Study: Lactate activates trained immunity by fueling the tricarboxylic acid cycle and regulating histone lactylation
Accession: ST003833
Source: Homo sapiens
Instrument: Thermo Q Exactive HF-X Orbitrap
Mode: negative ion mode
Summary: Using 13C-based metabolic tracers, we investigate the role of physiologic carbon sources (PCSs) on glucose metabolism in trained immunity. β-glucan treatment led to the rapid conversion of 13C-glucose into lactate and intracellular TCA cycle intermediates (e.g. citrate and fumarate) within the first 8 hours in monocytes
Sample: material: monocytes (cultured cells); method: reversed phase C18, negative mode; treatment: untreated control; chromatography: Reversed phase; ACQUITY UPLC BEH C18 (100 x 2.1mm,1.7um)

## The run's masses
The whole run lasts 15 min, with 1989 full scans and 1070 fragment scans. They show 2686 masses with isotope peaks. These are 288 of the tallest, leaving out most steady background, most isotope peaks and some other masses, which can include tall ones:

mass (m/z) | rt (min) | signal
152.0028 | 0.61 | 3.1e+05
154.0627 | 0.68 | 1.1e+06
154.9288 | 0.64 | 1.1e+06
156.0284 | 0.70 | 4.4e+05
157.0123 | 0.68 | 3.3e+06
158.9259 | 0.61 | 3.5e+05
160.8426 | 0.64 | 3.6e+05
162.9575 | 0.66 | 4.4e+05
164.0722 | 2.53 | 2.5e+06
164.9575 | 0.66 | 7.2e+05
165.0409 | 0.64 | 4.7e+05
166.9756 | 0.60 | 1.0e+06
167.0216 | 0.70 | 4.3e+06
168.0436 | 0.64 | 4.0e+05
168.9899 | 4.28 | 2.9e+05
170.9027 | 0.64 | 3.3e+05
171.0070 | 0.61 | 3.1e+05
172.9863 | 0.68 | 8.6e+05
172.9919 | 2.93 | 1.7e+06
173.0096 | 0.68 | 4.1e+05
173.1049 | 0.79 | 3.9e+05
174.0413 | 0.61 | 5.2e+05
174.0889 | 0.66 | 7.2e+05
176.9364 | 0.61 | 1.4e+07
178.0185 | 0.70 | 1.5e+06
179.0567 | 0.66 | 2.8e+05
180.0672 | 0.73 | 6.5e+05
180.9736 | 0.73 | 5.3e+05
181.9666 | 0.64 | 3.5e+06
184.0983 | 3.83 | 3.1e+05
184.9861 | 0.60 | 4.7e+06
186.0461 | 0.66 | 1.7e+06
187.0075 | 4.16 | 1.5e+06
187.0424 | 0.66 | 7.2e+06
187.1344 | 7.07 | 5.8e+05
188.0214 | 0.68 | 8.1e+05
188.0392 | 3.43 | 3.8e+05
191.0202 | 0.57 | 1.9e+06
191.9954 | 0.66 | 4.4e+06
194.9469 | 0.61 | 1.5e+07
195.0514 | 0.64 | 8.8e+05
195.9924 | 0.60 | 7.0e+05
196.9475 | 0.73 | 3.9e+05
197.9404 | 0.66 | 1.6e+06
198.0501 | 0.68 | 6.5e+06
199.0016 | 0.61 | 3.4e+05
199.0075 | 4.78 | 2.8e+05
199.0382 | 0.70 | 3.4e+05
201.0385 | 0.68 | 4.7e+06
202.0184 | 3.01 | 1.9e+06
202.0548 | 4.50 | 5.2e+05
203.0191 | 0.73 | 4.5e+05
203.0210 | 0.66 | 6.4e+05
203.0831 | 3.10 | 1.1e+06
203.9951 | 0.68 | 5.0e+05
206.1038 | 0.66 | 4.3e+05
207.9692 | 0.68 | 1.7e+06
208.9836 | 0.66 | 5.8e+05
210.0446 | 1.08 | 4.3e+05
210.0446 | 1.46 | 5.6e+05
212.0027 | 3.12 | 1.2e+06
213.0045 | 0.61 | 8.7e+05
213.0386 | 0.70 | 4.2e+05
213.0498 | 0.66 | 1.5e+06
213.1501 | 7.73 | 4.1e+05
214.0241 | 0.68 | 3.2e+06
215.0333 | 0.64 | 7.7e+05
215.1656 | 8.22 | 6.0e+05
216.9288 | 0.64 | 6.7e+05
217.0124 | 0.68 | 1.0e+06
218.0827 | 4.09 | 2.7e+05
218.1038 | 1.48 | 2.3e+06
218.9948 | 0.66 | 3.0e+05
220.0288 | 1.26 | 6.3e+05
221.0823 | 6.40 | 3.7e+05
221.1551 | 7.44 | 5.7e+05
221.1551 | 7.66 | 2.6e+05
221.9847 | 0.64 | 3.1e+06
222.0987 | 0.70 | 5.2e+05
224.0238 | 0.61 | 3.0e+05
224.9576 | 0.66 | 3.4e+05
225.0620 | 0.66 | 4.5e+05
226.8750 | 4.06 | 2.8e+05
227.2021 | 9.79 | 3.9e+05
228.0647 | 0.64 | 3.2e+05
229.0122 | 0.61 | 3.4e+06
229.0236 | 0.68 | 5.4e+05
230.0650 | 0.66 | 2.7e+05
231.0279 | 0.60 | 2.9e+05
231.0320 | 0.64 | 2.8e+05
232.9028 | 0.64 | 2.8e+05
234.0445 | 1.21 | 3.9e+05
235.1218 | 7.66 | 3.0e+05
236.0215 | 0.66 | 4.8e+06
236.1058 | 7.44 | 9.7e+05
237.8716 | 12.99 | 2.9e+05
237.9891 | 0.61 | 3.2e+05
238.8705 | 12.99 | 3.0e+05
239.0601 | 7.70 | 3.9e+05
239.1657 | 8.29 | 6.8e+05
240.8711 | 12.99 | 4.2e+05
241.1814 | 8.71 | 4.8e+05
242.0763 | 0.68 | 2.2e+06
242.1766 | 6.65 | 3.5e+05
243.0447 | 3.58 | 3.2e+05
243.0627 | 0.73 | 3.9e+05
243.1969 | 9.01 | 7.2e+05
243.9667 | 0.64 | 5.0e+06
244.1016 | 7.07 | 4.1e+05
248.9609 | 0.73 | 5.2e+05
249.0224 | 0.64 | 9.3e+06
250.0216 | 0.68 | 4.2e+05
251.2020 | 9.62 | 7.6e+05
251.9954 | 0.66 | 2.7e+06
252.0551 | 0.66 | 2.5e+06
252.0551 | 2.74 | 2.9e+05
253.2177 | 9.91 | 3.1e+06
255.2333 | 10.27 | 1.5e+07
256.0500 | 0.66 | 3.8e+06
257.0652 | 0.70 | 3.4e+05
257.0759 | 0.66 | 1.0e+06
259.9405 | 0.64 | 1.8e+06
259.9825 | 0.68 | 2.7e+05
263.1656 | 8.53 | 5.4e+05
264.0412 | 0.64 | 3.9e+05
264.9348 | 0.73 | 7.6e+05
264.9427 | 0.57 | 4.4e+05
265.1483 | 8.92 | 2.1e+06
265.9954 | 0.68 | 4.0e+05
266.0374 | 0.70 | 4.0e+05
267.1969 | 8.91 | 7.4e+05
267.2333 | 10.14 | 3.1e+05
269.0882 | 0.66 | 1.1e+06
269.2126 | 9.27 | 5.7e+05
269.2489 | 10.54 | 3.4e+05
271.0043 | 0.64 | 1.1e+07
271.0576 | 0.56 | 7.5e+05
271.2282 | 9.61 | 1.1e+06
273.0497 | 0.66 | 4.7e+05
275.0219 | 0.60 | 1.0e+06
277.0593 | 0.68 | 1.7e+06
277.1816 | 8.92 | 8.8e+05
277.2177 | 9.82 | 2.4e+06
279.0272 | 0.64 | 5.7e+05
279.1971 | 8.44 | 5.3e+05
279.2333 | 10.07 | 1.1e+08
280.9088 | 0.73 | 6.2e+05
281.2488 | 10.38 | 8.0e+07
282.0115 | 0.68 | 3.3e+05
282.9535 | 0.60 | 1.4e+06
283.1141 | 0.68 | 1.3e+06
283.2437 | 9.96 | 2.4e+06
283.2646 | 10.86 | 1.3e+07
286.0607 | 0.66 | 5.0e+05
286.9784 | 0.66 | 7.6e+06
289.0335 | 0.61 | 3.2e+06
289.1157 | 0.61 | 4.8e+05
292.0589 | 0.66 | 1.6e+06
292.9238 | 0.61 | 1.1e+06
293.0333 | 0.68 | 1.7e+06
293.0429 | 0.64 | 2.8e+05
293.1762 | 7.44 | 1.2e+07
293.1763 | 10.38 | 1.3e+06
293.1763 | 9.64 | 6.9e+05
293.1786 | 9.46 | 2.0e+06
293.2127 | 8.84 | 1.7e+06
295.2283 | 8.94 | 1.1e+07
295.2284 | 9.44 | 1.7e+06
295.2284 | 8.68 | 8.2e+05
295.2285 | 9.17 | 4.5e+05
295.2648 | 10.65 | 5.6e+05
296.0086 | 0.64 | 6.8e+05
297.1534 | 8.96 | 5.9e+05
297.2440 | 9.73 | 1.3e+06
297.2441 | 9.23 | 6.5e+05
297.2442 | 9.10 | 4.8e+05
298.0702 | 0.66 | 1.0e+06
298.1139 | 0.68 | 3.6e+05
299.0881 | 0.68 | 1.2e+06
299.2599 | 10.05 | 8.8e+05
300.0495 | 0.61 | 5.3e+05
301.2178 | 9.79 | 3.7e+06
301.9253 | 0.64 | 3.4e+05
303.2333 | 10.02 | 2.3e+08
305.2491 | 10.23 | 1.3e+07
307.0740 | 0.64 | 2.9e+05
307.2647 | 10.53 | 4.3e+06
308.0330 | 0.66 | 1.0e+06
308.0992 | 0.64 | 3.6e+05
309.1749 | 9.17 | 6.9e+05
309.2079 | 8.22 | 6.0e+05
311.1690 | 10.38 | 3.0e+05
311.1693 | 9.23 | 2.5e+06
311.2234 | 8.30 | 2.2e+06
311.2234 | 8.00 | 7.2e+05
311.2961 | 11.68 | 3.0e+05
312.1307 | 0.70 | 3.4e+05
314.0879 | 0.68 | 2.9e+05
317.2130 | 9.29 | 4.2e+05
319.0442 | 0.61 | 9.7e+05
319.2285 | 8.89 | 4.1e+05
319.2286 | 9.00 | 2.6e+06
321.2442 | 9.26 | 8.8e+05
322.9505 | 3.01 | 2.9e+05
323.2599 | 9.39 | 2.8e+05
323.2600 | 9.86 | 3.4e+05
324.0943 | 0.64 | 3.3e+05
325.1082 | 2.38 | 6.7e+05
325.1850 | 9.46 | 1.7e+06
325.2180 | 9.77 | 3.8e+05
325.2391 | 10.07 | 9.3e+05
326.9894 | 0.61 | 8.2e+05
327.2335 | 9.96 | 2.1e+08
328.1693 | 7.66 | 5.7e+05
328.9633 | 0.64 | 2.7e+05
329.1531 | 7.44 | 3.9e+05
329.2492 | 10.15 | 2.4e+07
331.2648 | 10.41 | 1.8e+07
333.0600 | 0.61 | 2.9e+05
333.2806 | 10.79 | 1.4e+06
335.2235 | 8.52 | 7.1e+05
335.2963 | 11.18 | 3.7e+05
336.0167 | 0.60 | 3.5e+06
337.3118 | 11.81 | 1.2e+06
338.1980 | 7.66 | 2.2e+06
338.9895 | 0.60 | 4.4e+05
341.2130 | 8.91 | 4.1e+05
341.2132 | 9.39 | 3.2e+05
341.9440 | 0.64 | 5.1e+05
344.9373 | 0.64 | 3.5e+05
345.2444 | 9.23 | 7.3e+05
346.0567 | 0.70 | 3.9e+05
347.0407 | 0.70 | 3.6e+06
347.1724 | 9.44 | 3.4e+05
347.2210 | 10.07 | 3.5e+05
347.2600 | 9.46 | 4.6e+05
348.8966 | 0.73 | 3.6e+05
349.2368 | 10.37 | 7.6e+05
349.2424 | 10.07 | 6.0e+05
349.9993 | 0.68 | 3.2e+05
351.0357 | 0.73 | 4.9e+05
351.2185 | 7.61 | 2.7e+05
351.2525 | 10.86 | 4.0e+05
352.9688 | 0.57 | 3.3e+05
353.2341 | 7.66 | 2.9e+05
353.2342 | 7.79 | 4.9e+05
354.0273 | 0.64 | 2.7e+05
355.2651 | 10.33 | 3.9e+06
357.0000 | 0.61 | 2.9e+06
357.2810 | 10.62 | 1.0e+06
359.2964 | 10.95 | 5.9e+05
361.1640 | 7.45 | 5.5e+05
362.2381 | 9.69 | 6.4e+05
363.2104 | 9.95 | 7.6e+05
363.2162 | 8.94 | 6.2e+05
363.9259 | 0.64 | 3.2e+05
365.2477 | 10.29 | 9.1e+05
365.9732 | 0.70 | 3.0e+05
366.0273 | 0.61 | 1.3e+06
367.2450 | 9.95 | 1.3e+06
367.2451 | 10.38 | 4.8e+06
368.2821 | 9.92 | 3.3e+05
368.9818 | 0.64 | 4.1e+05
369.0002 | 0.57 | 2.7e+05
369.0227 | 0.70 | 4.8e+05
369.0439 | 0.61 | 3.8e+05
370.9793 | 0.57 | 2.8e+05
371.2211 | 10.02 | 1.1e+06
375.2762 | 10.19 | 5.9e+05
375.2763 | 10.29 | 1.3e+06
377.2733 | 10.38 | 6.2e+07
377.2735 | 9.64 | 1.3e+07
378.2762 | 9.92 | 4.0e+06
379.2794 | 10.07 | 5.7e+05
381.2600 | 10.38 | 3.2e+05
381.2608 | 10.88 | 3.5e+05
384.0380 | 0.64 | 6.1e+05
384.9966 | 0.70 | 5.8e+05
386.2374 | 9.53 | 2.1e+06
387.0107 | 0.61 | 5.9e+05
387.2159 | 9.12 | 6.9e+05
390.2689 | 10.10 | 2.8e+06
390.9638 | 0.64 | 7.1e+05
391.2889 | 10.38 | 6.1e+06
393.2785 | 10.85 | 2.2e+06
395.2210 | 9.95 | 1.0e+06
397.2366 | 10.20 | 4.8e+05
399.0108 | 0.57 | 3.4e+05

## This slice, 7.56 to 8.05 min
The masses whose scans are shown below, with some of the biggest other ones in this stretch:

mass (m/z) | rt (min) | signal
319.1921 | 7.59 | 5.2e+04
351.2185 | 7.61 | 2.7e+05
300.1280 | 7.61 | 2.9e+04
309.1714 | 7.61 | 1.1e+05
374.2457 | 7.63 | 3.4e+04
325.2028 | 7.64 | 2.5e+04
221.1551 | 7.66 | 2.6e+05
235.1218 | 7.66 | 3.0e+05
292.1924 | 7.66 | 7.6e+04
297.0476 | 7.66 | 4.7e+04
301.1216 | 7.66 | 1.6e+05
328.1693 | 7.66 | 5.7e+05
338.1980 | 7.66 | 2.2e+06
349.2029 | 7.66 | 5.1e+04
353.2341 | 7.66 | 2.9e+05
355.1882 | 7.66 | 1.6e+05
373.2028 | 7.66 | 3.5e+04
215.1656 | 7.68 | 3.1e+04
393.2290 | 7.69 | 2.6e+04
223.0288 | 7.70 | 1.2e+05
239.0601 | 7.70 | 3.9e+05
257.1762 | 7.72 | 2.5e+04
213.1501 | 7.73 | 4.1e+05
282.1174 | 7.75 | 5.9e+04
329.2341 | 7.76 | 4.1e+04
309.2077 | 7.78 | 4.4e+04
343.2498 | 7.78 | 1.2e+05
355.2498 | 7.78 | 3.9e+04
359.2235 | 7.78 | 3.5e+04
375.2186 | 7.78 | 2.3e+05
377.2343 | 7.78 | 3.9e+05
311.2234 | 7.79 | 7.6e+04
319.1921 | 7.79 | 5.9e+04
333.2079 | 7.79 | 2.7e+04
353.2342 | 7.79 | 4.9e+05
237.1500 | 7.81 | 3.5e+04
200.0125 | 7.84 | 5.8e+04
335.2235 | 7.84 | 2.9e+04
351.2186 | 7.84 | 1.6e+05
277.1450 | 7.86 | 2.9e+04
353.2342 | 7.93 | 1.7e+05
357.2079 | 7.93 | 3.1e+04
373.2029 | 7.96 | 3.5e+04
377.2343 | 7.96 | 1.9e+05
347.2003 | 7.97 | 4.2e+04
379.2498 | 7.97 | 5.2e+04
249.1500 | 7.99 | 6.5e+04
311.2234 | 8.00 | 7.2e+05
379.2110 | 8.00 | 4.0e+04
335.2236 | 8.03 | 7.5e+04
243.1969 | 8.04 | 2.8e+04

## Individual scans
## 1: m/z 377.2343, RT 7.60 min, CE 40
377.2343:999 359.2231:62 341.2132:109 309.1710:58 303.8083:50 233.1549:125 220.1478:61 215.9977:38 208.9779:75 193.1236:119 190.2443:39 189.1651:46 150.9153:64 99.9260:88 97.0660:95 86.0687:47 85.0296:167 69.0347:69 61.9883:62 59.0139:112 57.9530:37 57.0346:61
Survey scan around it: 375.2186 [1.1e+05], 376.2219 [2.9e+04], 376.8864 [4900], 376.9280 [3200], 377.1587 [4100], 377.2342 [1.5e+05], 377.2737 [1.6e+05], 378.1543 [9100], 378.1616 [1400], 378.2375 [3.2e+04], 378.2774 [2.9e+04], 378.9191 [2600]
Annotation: The ion is C22H33O5-. (p = 0.98).
Annotated peaks: 377.2343 C22H33O5- precursor; 359.2231 C22H31O4- (loss of H2O); 341.2132 C22H29O3- (loss of 2 H2O); 309.1710 C17H25O5- (loss of C5H8); 233.1549 C15H21O2- (loss of C7H12O3); 220.1478 C14H20O2-•; 193.1236 C12H17O2- (loss of C10H16O3); 189.1651 C14H21- (loss of C8H12O5); 97.0660 C6H9O-; 85.0296 C4H5O2-; 69.0347 C4H5O-; 59.0139 C2H3O2-; 57.0346 C3H5O-

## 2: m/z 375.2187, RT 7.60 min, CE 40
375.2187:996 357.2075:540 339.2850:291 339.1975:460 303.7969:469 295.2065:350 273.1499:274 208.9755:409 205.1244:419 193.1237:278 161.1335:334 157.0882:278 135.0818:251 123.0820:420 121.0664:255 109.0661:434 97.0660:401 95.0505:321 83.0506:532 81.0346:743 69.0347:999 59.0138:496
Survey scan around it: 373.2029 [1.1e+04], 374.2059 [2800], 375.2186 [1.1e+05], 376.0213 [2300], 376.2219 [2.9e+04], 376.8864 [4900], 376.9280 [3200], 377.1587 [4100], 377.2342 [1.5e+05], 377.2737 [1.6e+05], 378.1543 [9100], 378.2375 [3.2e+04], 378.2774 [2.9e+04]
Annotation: C22H31O5-; most likely C22H32O5 as [M-H]-. No structure assigned. (p = 0.98).
Annotated peaks: 375.2187 C22H31O5- precursor; 357.2075 C22H29O4- (loss of H2O); 339.1975 C22H27O3- (loss of 2 H2O); 273.1499 C17H21O3- (loss of C5H10O2); 205.1244 C13H17O2- (loss of C9H14O3); 193.1237 C12H17O2- (loss of C10H14O3); 161.1335 C12H17-; 157.0882 C8H13O3-; 135.0818 C9H11O-; 123.0820 C8H11O-; 121.0664 C8H9O-; 109.0661 C7H9O-; 97.0660 C6H9O-; 95.0505 C6H7O-; 83.0506 C5H7O-; 81.0346 C5H5O-; 69.0347 C4H5O-; 59.0138 C2H3O2-
Chance of each structure for C22H32O5 [M-H]-: 13-epi-13-D4t-NeuroP, CCC1C(=O)CC(O)C1C=CC(O)CC=CCC=CCC=CCCC(=O)O 7%; CCC(O)C=CC1C(=O)CC(O)C1CC=CCC=CCC=CCCC(=O)O 4%; CCC(O)C=CC(C=O)C(CC=CCC=CCC=CCCC(=O)O)C(C)=O 4%; none of these 85%

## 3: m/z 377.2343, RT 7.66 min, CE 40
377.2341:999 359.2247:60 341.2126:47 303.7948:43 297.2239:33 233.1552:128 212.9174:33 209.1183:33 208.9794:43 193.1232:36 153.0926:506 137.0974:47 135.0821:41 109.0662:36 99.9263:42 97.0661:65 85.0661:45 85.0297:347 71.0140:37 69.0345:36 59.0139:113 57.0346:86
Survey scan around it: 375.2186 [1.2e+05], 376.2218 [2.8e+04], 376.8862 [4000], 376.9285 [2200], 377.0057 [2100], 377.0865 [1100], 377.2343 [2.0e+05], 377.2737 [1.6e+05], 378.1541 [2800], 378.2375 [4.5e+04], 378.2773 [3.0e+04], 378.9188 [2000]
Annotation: C22H33O5-; most likely C22H34O5 as [M-H]-. No structure assigned. (p = 0.95).
Annotated peaks: 377.2341 C22H33O5- precursor; 359.2247 C22H31O4- (loss of H2O); 341.2126 C22H29O3- (loss of 2 H2O); 297.2239 C21H29O- (loss of CH4O4); 233.1552 C15H21O2- (loss of C7H12O3); 209.1183 C12H17O3- (loss of C10H16O2); 193.1232 C12H17O2- (loss of C10H16O3); 153.0926 C9H13O2-; 137.0974 C9H13O-; 135.0821 C9H11O-; 109.0662 C7H9O-; 97.0661 C6H9O-; 85.0661 C5H9O-; 85.0297 C4H5O2-; 71.0140 C3H3O2-; 69.0345 C4H5O-; 59.0139 C2H3O2-; 57.0346 C3H5O-

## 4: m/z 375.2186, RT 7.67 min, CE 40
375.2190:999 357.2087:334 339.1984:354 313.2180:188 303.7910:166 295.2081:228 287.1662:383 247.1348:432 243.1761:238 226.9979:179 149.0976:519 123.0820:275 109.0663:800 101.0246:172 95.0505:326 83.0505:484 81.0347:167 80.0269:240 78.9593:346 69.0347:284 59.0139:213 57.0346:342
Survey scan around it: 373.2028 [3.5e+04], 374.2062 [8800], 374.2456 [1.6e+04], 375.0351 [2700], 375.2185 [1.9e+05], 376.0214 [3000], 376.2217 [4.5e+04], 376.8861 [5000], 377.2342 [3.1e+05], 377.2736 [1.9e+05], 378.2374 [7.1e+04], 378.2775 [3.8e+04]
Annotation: C22H31O5-; most likely C22H32O5 as [M-H]-. No structure assigned. (p = 0.98).
Annotated peaks: 375.2190 C22H31O5- precursor; 357.2087 C22H29O4- (loss of H2O); 339.1984 C22H27O3- (loss of 2 H2O); 313.2180 C21H29O2- (loss of CH2O3); 295.2081 C21H27O- (loss of CH4O4); 287.1662 C18H23O3- (loss of C4H8O2); 247.1348 C15H19O3- (loss of C7H12O2); 243.1761 C17H23O- (loss of C5H8O4); 149.0976 C10H13O-; 123.0820 C8H11O-; 109.0663 C7H9O-; 101.0246 C4H5O3-; 95.0505 C6H7O-; 83.0505 C5H7O-; 81.0347 C5H5O-; 80.0269 C5H4O-•; 69.0347 C4H5O-; 59.0139 C2H3O2-; 57.0346 C3H5O-

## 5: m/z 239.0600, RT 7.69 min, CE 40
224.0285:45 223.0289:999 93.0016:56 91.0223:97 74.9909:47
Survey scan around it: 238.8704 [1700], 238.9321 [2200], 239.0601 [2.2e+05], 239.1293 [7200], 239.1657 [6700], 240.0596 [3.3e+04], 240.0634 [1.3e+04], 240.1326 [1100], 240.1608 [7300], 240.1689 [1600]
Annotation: Level 4: C8H16O6S | [M-H]-.
Annotated peaks: 223.0289 C7H11O6S- (loss of CH4); 93.0016 C2H5O2S- (loss of C6H10O4); 91.0223 C3H7OS- (loss of C5H8O5); 74.9909 C2H3OS- (loss of C6H12O5)

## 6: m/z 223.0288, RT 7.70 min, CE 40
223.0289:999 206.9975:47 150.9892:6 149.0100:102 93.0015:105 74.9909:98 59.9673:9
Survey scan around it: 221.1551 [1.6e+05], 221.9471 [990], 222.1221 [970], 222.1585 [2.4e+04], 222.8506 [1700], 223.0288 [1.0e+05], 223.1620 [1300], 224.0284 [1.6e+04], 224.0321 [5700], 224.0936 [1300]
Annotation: Elutes with scan 5, which has this ion among its fragments, so it may be a piece formed before the scan. From this scan alone: Precursor ion composition C7H11O6S-; no structure assigned.
Annotated peaks: 223.0289 C7H11O6S- precursor; 206.9975 C6H7O6S- (loss of CH4); 149.0100 C4H5O6- (loss of C3H6S); 93.0015 C2H5O2S- (loss of C5H6O4); 74.9909 C2H3OS- (loss of C5H8O5)

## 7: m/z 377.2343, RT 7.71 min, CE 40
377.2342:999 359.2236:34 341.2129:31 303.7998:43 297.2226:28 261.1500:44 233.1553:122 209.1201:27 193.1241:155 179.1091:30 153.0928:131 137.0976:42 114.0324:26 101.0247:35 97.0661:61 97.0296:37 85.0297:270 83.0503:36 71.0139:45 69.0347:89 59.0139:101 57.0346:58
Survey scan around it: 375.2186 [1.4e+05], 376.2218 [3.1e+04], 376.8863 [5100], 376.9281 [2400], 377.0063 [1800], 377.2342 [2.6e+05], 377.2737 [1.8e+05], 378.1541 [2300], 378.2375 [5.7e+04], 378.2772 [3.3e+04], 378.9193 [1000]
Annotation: C22H33O5-; most likely C22H34O5 as [M-H]-. No structure assigned. (p = 0.96).
Annotated peaks: 377.2342 C22H33O5- precursor; 359.2236 C22H31O4- (loss of H2O); 341.2129 C22H29O3- (loss of 2 H2O); 297.2226 C21H29O- (loss of CH4O4); 261.1500 C16H21O3- (loss of C6H12O2); 233.1553 C15H21O2- (loss of C7H12O3); 193.1241 C12H17O2- (loss of C10H16O3); 179.1091 C11H15O2- (loss of C11H18O3); 153.0928 C9H13O2-; 137.0976 C9H13O-; 101.0247 C4H5O3-; 97.0661 C6H9O-; 97.0296 C5H5O2-; 85.0297 C4H5O2-; 83.0503 C5H7O-; 71.0139 C3H3O2-; 69.0347 C4H5O-; 59.0139 C2H3O2-; 57.0346 C3H5O-

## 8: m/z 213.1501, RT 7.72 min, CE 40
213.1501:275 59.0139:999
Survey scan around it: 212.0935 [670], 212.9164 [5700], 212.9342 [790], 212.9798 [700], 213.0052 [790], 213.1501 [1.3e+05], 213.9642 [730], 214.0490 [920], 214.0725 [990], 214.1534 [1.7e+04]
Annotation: The ion is C12H21O3-. (p = 0.96).
Annotated peaks: 213.1501 C12H21O3- precursor; 59.0139 C2H3O2- (loss of C10H18O)

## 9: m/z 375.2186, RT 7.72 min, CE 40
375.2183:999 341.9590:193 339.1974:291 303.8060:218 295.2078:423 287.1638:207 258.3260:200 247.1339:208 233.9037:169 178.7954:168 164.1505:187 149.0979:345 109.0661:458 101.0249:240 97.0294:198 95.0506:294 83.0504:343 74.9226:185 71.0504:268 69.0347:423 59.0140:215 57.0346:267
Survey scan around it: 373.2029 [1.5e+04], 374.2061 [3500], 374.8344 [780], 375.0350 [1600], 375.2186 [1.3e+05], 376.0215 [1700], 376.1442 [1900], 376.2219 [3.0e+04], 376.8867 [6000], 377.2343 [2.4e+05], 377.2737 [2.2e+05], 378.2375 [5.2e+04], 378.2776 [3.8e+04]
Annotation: Ion formula probably C22H31O5-. (p = 0.87).
Annotated peaks: 375.2183 C22H31O5- precursor; 339.1974 C22H27O3- (loss of 2 H2O); 295.2078 C21H27O- (loss of CH4O4); 247.1339 C15H19O3- (loss of C7H12O2); 149.0979 C10H13O-; 109.0661 C7H9O-; 101.0249 C4H5O3-; 97.0294 C5H5O2-; 95.0506 C6H7O-; 83.0504 C5H7O-; 71.0504 C4H7O-; 69.0347 C4H5O-; 59.0140 C2H3O2-; 57.0346 C3H5O-

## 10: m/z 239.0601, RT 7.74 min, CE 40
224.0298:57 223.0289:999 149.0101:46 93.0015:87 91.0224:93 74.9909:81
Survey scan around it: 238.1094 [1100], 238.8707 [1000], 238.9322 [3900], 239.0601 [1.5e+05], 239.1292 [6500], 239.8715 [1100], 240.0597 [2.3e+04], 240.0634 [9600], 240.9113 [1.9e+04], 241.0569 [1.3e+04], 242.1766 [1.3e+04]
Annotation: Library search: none. Candidate ion formulas, none certain: C8H15O6S-, score 0.93. If right, neutral C8H16O6S, [M-H]-. Assuming C8H15O6S-: fragments: 223.0289 C7H11O6S-, 149.0101 C4H5O6-, 93.0015 C2H5O2S-, 91.0224 C3H7OS-, 74.9909 C2H3OS-.

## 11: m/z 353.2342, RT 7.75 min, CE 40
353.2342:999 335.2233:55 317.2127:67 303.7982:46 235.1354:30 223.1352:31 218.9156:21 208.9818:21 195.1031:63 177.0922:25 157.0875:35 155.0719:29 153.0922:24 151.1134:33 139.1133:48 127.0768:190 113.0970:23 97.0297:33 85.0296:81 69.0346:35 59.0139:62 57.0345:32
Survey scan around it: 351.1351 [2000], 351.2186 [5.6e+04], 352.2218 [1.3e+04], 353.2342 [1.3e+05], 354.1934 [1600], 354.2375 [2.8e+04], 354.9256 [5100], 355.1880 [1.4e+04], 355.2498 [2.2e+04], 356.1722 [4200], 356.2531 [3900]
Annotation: A weak lead: FA 20:3;O3, C20H34O5, [M-H]-. (p = 0.57).
Annotated peaks: 353.2342 C20H33O5- precursor; 335.2233 C20H31O4- (loss of H2O); 317.2127 C20H29O3- (loss of 2 H2O); 235.1354 C14H19O3- (loss of C6H14O2); 223.1352 C13H19O3- (loss of C7H14O2); 195.1031 C11H15O3- (loss of C9H18O2); 177.0922 C11H13O2- (loss of C9H20O3); 157.0875 C8H13O3- (loss of C12H20O2); 155.0719 C8H11O3- (loss of C12H22O2); 153.0922 C9H13O2-; 151.1134 C10H15O-; 139.1133 C9H15O-; 127.0768 C7H11O2-; 113.0970 C7H13O-; 97.0297 C5H5O2-; 85.0296 C4H5O2-; 69.0346 C4H5O-; 59.0139 C2H3O2-; 57.0345 C3H5O-

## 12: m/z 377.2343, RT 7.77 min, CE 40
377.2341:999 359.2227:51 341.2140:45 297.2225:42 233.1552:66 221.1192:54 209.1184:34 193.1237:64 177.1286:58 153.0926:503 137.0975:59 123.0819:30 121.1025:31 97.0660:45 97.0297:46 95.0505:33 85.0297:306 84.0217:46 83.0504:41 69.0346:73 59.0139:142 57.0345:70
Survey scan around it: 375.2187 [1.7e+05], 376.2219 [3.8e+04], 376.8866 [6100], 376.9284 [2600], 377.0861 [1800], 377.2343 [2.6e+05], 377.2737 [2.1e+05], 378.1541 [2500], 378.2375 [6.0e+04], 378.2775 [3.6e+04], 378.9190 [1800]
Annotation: C22H33O5-; most likely C22H34O5 as [M-H]-. No structure assigned. (p = 0.96).
Annotated peaks: 377.2341 C22H33O5- precursor; 341.2140 C22H29O3- (loss of 2 H2O); 297.2225 C21H29O- (loss of CH4O4); 233.1552 C15H21O2- (loss of C7H12O3); 221.1192 C13H17O3- (loss of C9H16O2); 209.1184 C12H17O3- (loss of C10H16O2); 193.1237 C12H17O2- (loss of C10H16O3); 177.1286 C12H17O-; 153.0926 C9H13O2-; 137.0975 C9H13O-; 123.0819 C8H11O-; 121.1025 C9H13-; 97.0660 C6H9O-; 97.0297 C5H5O2-; 95.0505 C6H7O-; 85.0297 C4H5O2-; 83.0504 C5H7O-; 69.0346 C4H5O-; 59.0139 C2H3O2-; 57.0345 C3H5O-

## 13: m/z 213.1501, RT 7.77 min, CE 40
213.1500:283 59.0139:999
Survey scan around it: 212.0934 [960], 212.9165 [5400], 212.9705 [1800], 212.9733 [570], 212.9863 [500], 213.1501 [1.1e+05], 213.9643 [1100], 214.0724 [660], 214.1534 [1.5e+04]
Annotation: C12H21O3-; most likely C12H22O3 as [M-H]-. No structure assigned. (p = 0.85).
Annotated peaks: 213.1500 C12H21O3- precursor; 59.0139 C2H3O2- (loss of C10H18O)

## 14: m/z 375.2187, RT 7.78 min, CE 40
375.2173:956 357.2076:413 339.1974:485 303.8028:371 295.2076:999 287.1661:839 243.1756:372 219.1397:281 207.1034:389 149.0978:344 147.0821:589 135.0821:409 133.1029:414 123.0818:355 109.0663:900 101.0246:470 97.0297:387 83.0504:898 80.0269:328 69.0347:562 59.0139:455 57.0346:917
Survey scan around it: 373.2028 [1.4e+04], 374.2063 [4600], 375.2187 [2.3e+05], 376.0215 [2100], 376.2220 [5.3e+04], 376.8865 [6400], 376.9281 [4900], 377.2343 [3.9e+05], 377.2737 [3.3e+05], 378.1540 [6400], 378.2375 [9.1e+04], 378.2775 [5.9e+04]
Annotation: C22H31O5-; most likely C22H32O5 as [M-H]-. No structure assigned. (p = 0.99).
Annotated peaks: 375.2173 C22H31O5- precursor; 357.2076 C22H29O4- (loss of H2O); 339.1974 C22H27O3- (loss of 2 H2O); 295.2076 C21H27O- (loss of CH4O4); 287.1661 C18H23O3- (loss of C4H8O2); 243.1756 C17H23O- (loss of C5H8O4); 219.1397 C14H19O2- (loss of C8H12O3); 207.1034 C12H15O3- (loss of C10H16O2); 149.0978 C10H13O-; 147.0821 C10H11O-; 135.0821 C9H11O-; 133.1029 C10H13-; 123.0818 C8H11O-; 109.0663 C7H9O-; 101.0246 C4H5O3-; 97.0297 C5H5O2-; 83.0504 C5H7O-; 80.0269 C5H4O-•; 69.0347 C4H5O-; 59.0139 C2H3O2-; 57.0346 C3H5O-

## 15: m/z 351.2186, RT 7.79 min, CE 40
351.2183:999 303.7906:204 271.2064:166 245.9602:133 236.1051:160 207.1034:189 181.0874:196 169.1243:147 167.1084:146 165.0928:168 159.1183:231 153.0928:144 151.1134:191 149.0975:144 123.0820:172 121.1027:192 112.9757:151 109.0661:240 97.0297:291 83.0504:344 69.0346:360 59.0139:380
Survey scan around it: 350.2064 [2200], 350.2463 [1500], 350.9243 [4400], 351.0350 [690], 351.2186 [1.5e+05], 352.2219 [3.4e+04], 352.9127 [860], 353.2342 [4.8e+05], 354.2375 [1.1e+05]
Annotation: C20H31O5-; most likely C20H32O5 as [M-H]-. No structure assigned. (p = 0.99).
Annotated peaks: 351.2183 C20H31O5- precursor; 236.1051 C13H16O4-•; 207.1034 C12H15O3- (loss of C8H16O2); 181.0874 C10H13O3- (loss of C10H18O2); 169.1243 C10H17O2- (loss of C10H14O3); 167.1084 C10H15O2- (loss of C10H16O3); 165.0928 C10H13O2- (loss of C10H18O3); 159.1183 C12H15- (loss of C8H16O5); 153.0928 C9H13O2- (loss of C11H18O3); 151.1134 C10H15O-; 149.0975 C10H13O-; 123.0820 C8H11O-; 121.1027 C9H13-; 109.0661 C7H9O-; 97.0297 C5H5O2-; 83.0504 C5H7O-; 69.0346 C4H5O-; 59.0139 C2H3O2-

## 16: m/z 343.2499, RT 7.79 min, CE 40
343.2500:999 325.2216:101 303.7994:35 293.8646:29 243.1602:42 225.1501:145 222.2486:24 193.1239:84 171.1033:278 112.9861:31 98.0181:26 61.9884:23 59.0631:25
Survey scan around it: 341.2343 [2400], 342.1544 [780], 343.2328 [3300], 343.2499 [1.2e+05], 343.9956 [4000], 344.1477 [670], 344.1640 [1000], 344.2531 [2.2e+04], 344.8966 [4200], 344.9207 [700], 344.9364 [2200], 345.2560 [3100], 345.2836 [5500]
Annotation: A weak lead: FA 19:1;O3, C19H36O5, [M-H]-. (p = 0.51).
Annotated peaks: 343.2500 C19H35O5- precursor; 243.1602 C13H23O4- (loss of C6H12O); 225.1501 C13H21O3- (loss of C6H14O2); 171.1033 C9H15O3- (loss of C10H20O2)

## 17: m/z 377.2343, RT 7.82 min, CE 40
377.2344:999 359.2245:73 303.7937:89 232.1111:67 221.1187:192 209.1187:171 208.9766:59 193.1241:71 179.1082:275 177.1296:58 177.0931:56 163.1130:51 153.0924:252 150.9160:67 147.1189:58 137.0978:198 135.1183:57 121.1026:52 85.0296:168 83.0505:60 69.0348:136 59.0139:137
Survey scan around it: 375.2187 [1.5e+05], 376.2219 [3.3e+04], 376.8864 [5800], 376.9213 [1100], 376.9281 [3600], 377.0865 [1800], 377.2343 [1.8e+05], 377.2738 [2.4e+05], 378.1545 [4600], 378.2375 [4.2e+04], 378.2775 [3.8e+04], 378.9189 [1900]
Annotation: A weak lead: FA 22:5;O3, C22H34O5, [M-H]-. (p = 0.50) The spectrum may be mixed.
Annotated peaks: 377.2344 C22H33O5- precursor; 359.2245 C22H31O4- (loss of H2O); 232.1111 C14H16O3-•; 221.1187 C13H17O3- (loss of C9H16O2); 209.1187 C12H17O3- (loss of C10H16O2); 193.1241 C12H17O2- (loss of C10H16O3); 179.1082 C11H15O2- (loss of C11H18O3); 177.1296 C12H17O-; 177.0931 C11H13O2-; 163.1130 C11H15O-; 153.0924 C9H13O2-; 147.1189 C11H15-; 137.0978 C9H13O-; 135.1183 C10H15-; 121.1026 C9H13-; 85.0296 C4H5O2-; 83.0505 C5H7O-; 69.0348 C4H5O-; 59.0139 C2H3O2-

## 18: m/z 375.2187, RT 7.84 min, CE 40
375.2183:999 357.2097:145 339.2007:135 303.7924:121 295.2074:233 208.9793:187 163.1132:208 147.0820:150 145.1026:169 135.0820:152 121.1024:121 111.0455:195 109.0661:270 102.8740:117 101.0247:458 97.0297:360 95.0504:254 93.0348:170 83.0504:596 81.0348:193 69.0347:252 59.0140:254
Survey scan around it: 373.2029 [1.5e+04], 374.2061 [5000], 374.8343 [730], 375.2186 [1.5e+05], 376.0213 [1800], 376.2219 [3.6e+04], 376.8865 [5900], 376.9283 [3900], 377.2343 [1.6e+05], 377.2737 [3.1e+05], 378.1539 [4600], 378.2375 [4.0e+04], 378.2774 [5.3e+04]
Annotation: C22H31O5-; most likely C22H32O5 as [M-H]-. No structure assigned. (p = 0.99).
Annotated peaks: 375.2183 C22H31O5- precursor; 295.2074 C21H27O- (loss of CH4O4); 163.1132 C11H15O-; 147.0820 C10H11O-; 145.1026 C11H13-; 135.0820 C9H11O-; 121.1024 C9H13-; 111.0455 C6H7O2-; 109.0661 C7H9O-; 101.0247 C4H5O3-; 97.0297 C5H5O2-; 95.0504 C6H7O-; 93.0348 C6H5O-; 83.0504 C5H7O-; 81.0348 C5H5O-; 69.0347 C4H5O-; 59.0140 C2H3O2-

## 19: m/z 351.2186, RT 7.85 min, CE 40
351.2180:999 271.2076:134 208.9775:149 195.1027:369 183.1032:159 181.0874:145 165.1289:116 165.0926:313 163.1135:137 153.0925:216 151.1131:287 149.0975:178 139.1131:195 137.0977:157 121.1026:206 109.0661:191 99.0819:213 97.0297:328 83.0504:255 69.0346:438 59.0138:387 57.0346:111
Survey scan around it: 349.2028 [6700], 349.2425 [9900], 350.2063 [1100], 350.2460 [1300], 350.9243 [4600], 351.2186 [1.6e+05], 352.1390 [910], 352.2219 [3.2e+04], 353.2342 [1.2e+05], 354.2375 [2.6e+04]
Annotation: C20H31O5-; most likely C20H32O5 as [M-H]-. No structure assigned. (p = 0.99).
Annotated peaks: 351.2180 C20H31O5- precursor; 271.2076 C19H27O- (loss of CH4O4); 195.1027 C11H15O3- (loss of C9H16O2); 183.1032 C10H15O3- (loss of C10H16O2); 181.0874 C10H13O3- (loss of C10H18O2); 165.1289 C11H17O- (loss of C9H14O4); 165.0926 C10H13O2- (loss of C10H18O3); 163.1135 C11H15O- (loss of C9H16O4); 153.0925 C9H13O2- (loss of C11H18O3); 151.1131 C10H15O-; 149.0975 C10H13O-; 139.1131 C9H15O-; 137.0977 C9H13O-; 121.1026 C9H13-; 109.0661 C7H9O-; 99.0819 C6H11O-; 97.0297 C5H5O2-; 83.0504 C5H7O-; 69.0346 C4H5O-; 59.0138 C2H3O2-; 57.0346 C3H5O-
Chance of each structure for C20H32O5 [M-H]-: levuglandin E2, CCCCCC(O)C=CC(C=O)C(CC=CCCCC(=O)O)C(C)=O 16%; 12-acetyl-11-formyl-8-hydroxyheptadeca-5,9-dienoic acid, CCCCCC(C(C)=O)C(C=O)C=CC(O)CC=CCCCC(=O)O 5%; none of these 79%

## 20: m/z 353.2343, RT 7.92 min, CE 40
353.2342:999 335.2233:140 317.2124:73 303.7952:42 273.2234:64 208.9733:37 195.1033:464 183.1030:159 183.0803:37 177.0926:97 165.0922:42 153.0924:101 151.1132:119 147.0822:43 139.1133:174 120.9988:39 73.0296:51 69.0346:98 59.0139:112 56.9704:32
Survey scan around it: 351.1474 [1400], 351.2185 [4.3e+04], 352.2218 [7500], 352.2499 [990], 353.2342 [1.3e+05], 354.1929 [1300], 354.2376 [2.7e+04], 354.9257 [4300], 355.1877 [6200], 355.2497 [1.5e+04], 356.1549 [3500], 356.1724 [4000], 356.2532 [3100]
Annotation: A weak lead: FA 20:3;O3, C20H34O5, [M-H]-. (p = 0.53).
Annotated peaks: 353.2342 C20H33O5- precursor; 335.2233 C20H31O4- (loss of H2O); 317.2124 C20H29O3- (loss of 2 H2O); 273.2234 C19H29O- (loss of CH4O4); 195.1033 C11H15O3- (loss of C9H18O2); 183.1030 C10H15O3- (loss of C10H18O2); 177.0926 C11H13O2- (loss of C9H20O3); 165.0922 C10H13O2- (loss of C10H20O3); 153.0924 C9H13O2-; 151.1132 C10H15O-; 147.0822 C10H11O-; 139.1133 C9H15O-; 73.0296 C3H5O2-; 69.0346 C4H5O-; 59.0139 C2H3O2-

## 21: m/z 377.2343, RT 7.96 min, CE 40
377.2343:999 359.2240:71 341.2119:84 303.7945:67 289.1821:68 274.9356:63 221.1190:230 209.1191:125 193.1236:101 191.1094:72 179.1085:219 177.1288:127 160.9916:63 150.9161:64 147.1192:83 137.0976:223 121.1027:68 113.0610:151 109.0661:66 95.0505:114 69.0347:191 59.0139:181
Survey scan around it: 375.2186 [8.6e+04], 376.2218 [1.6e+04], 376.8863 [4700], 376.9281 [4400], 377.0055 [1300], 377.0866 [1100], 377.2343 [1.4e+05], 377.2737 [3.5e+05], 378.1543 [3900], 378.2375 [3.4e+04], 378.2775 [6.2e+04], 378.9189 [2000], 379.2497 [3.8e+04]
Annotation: C22H33O5-; most likely C22H34O5 as [M-H]-. No structure assigned. (p = 0.98).
Annotated peaks: 377.2343 C22H33O5- precursor; 359.2240 C22H31O4- (loss of H2O); 289.1821 C18H25O3- (loss of C4H8O2); 221.1190 C13H17O3- (loss of C9H16O2); 209.1191 C12H17O3- (loss of C10H16O2); 193.1236 C12H17O2- (loss of C10H16O3); 179.1085 C11H15O2- (loss of C11H18O3); 177.1288 C12H17O-; 147.1192 C11H15-; 137.0976 C9H13O-; 121.1027 C9H13-; 113.0610 C6H9O2-; 109.0661 C7H9O-; 95.0505 C6H7O-; 69.0347 C4H5O-; 59.0139 C2H3O2-

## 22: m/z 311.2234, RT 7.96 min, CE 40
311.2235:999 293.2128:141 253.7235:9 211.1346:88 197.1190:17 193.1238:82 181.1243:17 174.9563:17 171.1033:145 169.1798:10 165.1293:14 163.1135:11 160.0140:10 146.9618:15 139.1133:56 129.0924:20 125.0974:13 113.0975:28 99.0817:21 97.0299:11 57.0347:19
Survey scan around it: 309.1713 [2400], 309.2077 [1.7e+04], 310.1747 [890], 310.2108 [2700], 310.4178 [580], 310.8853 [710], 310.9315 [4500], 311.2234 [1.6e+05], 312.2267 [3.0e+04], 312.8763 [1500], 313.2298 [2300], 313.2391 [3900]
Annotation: C18H31O4-; most likely C18H32O4 as [M-H]-. No structure assigned. (p = 0.94). Class: Fatty Acyls.
Annotated peaks: 311.2235 C18H31O4- precursor; 293.2128 C18H29O3- (loss of H2O); 211.1346 C12H19O3- (loss of C6H12O); 197.1190 C11H17O3- (loss of C7H14O); 193.1238 C12H17O2- (loss of C6H14O2); 181.1243 C11H17O2- (loss of C7H14O2); 171.1033 C9H15O3- (loss of C9H16O); 165.1293 C11H17O- (loss of C7H14O3); 163.1135 C11H15O- (loss of C7H16O3); 139.1133 C9H15O- (loss of C9H16O3); 129.0924 C7H13O2- (loss of C11H18O2); 125.0974 C8H13O- (loss of C10H18O3); 113.0975 C7H13O- (loss of C11H18O3); 99.0817 C6H11O-; 97.0299 C5H5O2-; 57.0347 C3H5O-

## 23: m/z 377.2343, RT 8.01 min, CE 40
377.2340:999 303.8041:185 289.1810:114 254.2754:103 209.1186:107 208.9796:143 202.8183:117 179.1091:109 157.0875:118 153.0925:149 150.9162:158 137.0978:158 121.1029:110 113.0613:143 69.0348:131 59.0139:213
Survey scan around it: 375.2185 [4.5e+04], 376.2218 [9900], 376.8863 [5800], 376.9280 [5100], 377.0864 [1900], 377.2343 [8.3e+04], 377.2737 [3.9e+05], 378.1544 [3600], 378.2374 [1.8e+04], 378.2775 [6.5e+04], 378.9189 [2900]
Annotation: Ion formula probably C22H33O5-. (p = 0.84) The spectrum may be mixed.
Annotated peaks: 377.2340 C22H33O5- precursor; 289.1810 C18H25O3- (loss of C4H8O2); 209.1186 C12H17O3- (loss of C10H16O2); 179.1091 C11H15O2- (loss of C11H18O3); 157.0875 C8H13O3-; 153.0925 C9H13O2-; 137.0978 C9H13O-; 121.1029 C9H13-; 113.0613 C6H9O2-; 69.0348 C4H5O-; 59.0139 C2H3O2-

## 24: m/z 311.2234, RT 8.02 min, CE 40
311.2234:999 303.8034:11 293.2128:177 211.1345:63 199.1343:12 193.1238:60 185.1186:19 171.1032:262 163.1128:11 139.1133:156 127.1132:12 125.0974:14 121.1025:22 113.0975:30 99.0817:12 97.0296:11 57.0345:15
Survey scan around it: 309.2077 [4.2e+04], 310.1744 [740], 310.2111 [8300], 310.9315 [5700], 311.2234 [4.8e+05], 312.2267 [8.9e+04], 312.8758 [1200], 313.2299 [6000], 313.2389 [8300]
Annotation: The ion is C18H31O4-. (p = 1.00).
Annotated peaks: 311.2234 C18H31O4- precursor; 293.2128 C18H29O3- (loss of H2O); 211.1345 C12H19O3- (loss of C6H12O); 199.1343 C11H19O3- (loss of C7H12O); 193.1238 C12H17O2- (loss of C6H14O2); 185.1186 C10H17O3- (loss of C8H14O); 171.1032 C9H15O3- (loss of C9H16O); 163.1128 C11H15O- (loss of C7H16O3); 139.1133 C9H15O- (loss of C9H16O3); 127.1132 C8H15O- (loss of C10H16O3); 125.0974 C8H13O- (loss of C10H18O3); 121.1025 C9H13- (loss of C9H18O4); 113.0975 C7H13O- (loss of C11H18O3); 99.0817 C6H11O-; 97.0296 C5H5O2-; 57.0345 C3H5O-

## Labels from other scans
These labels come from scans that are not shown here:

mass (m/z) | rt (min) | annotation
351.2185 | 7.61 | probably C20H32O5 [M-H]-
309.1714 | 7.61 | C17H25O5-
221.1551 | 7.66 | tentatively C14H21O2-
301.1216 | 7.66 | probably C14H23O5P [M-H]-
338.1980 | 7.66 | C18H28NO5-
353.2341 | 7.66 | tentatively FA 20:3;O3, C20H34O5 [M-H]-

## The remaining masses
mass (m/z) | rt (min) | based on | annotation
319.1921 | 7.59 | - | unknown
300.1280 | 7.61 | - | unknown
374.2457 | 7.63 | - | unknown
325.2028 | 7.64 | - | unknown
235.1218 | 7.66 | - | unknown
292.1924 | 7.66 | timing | probably [M-H]- of the molecule that gives 338.1980 (C17H27NO3)
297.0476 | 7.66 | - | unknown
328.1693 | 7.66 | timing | probably [M+Cl]- of the molecule that gives 338.1980 (C17H27NO3)
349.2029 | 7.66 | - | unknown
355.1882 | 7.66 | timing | probably [M+NO3]- of the molecule that gives 338.1980 (C17H27NO3)
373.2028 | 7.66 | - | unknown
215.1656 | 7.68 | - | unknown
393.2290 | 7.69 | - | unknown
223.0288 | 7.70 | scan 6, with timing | C7H11O6S-, probably an in-source fragment of the molecule that gives 239.0601 (C8H16O6S)
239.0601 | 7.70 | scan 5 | probably C8H16O6S [M-H]-
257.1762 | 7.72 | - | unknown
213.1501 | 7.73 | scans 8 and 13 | probably C12H22O3 [M-H]-
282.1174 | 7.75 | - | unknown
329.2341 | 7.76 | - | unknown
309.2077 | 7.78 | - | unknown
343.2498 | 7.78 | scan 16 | tentatively FA 19:1;O3, C19H36O5 [M-H]-
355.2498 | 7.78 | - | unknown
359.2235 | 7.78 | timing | probably [M-H-H2O]- of the molecule that gives 377.2343 (tentatively FA 22:5;O3)
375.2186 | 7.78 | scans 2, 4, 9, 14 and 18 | probably C22H32O5 [M-H]-
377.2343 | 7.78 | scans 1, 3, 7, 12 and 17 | tentatively FA 22:5;O3, C22H34O5 [M-H]- (the spectrum may be mixed)
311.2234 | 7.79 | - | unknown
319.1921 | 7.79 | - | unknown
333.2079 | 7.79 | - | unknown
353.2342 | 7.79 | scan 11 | tentatively FA 20:3;O3, C20H34O5 [M-H]-
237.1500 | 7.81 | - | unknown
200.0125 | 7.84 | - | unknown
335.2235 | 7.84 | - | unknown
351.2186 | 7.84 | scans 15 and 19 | probably C20H32O5 [M-H]-
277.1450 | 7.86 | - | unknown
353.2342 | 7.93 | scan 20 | tentatively FA 20:3;O3, C20H34O5 [M-H]-
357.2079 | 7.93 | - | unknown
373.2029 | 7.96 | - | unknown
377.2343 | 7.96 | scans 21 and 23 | probably C22H34O5 [M-H]-
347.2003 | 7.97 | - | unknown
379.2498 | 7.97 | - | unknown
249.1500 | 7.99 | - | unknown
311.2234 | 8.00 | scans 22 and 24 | probably C18H32O4 [M-H]-
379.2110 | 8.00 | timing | probably [M-H+HCOONa]- of the molecule that gives 311.2234 (C18H32O4)
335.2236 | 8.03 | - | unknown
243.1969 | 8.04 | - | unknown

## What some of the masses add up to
- At 7.66 min, 4 masses probably come from one molecule, C17H27NO3: 338.1980 [M+HCOO]-, 292.1924 [M-H]-, 328.1693 [M+Cl]- and 355.1882 [M+NO3]-.
- At 7.70 min, 2 masses probably come from one molecule, C8H16O6S: 239.0601 [M-H]- and 223.0288 fragment.
- At 7.78 min, 2 masses probably come from one molecule, tentatively FA 22:5;O3 (C22H34O5): 377.2343 [M-H]- and 359.2235 [M-H-H2O]-.
- At 8.00 min, 2 masses probably come from one molecule, C18H32O4: 311.2234 [M-H]- and 379.2110 [M-H+HCOONa]-.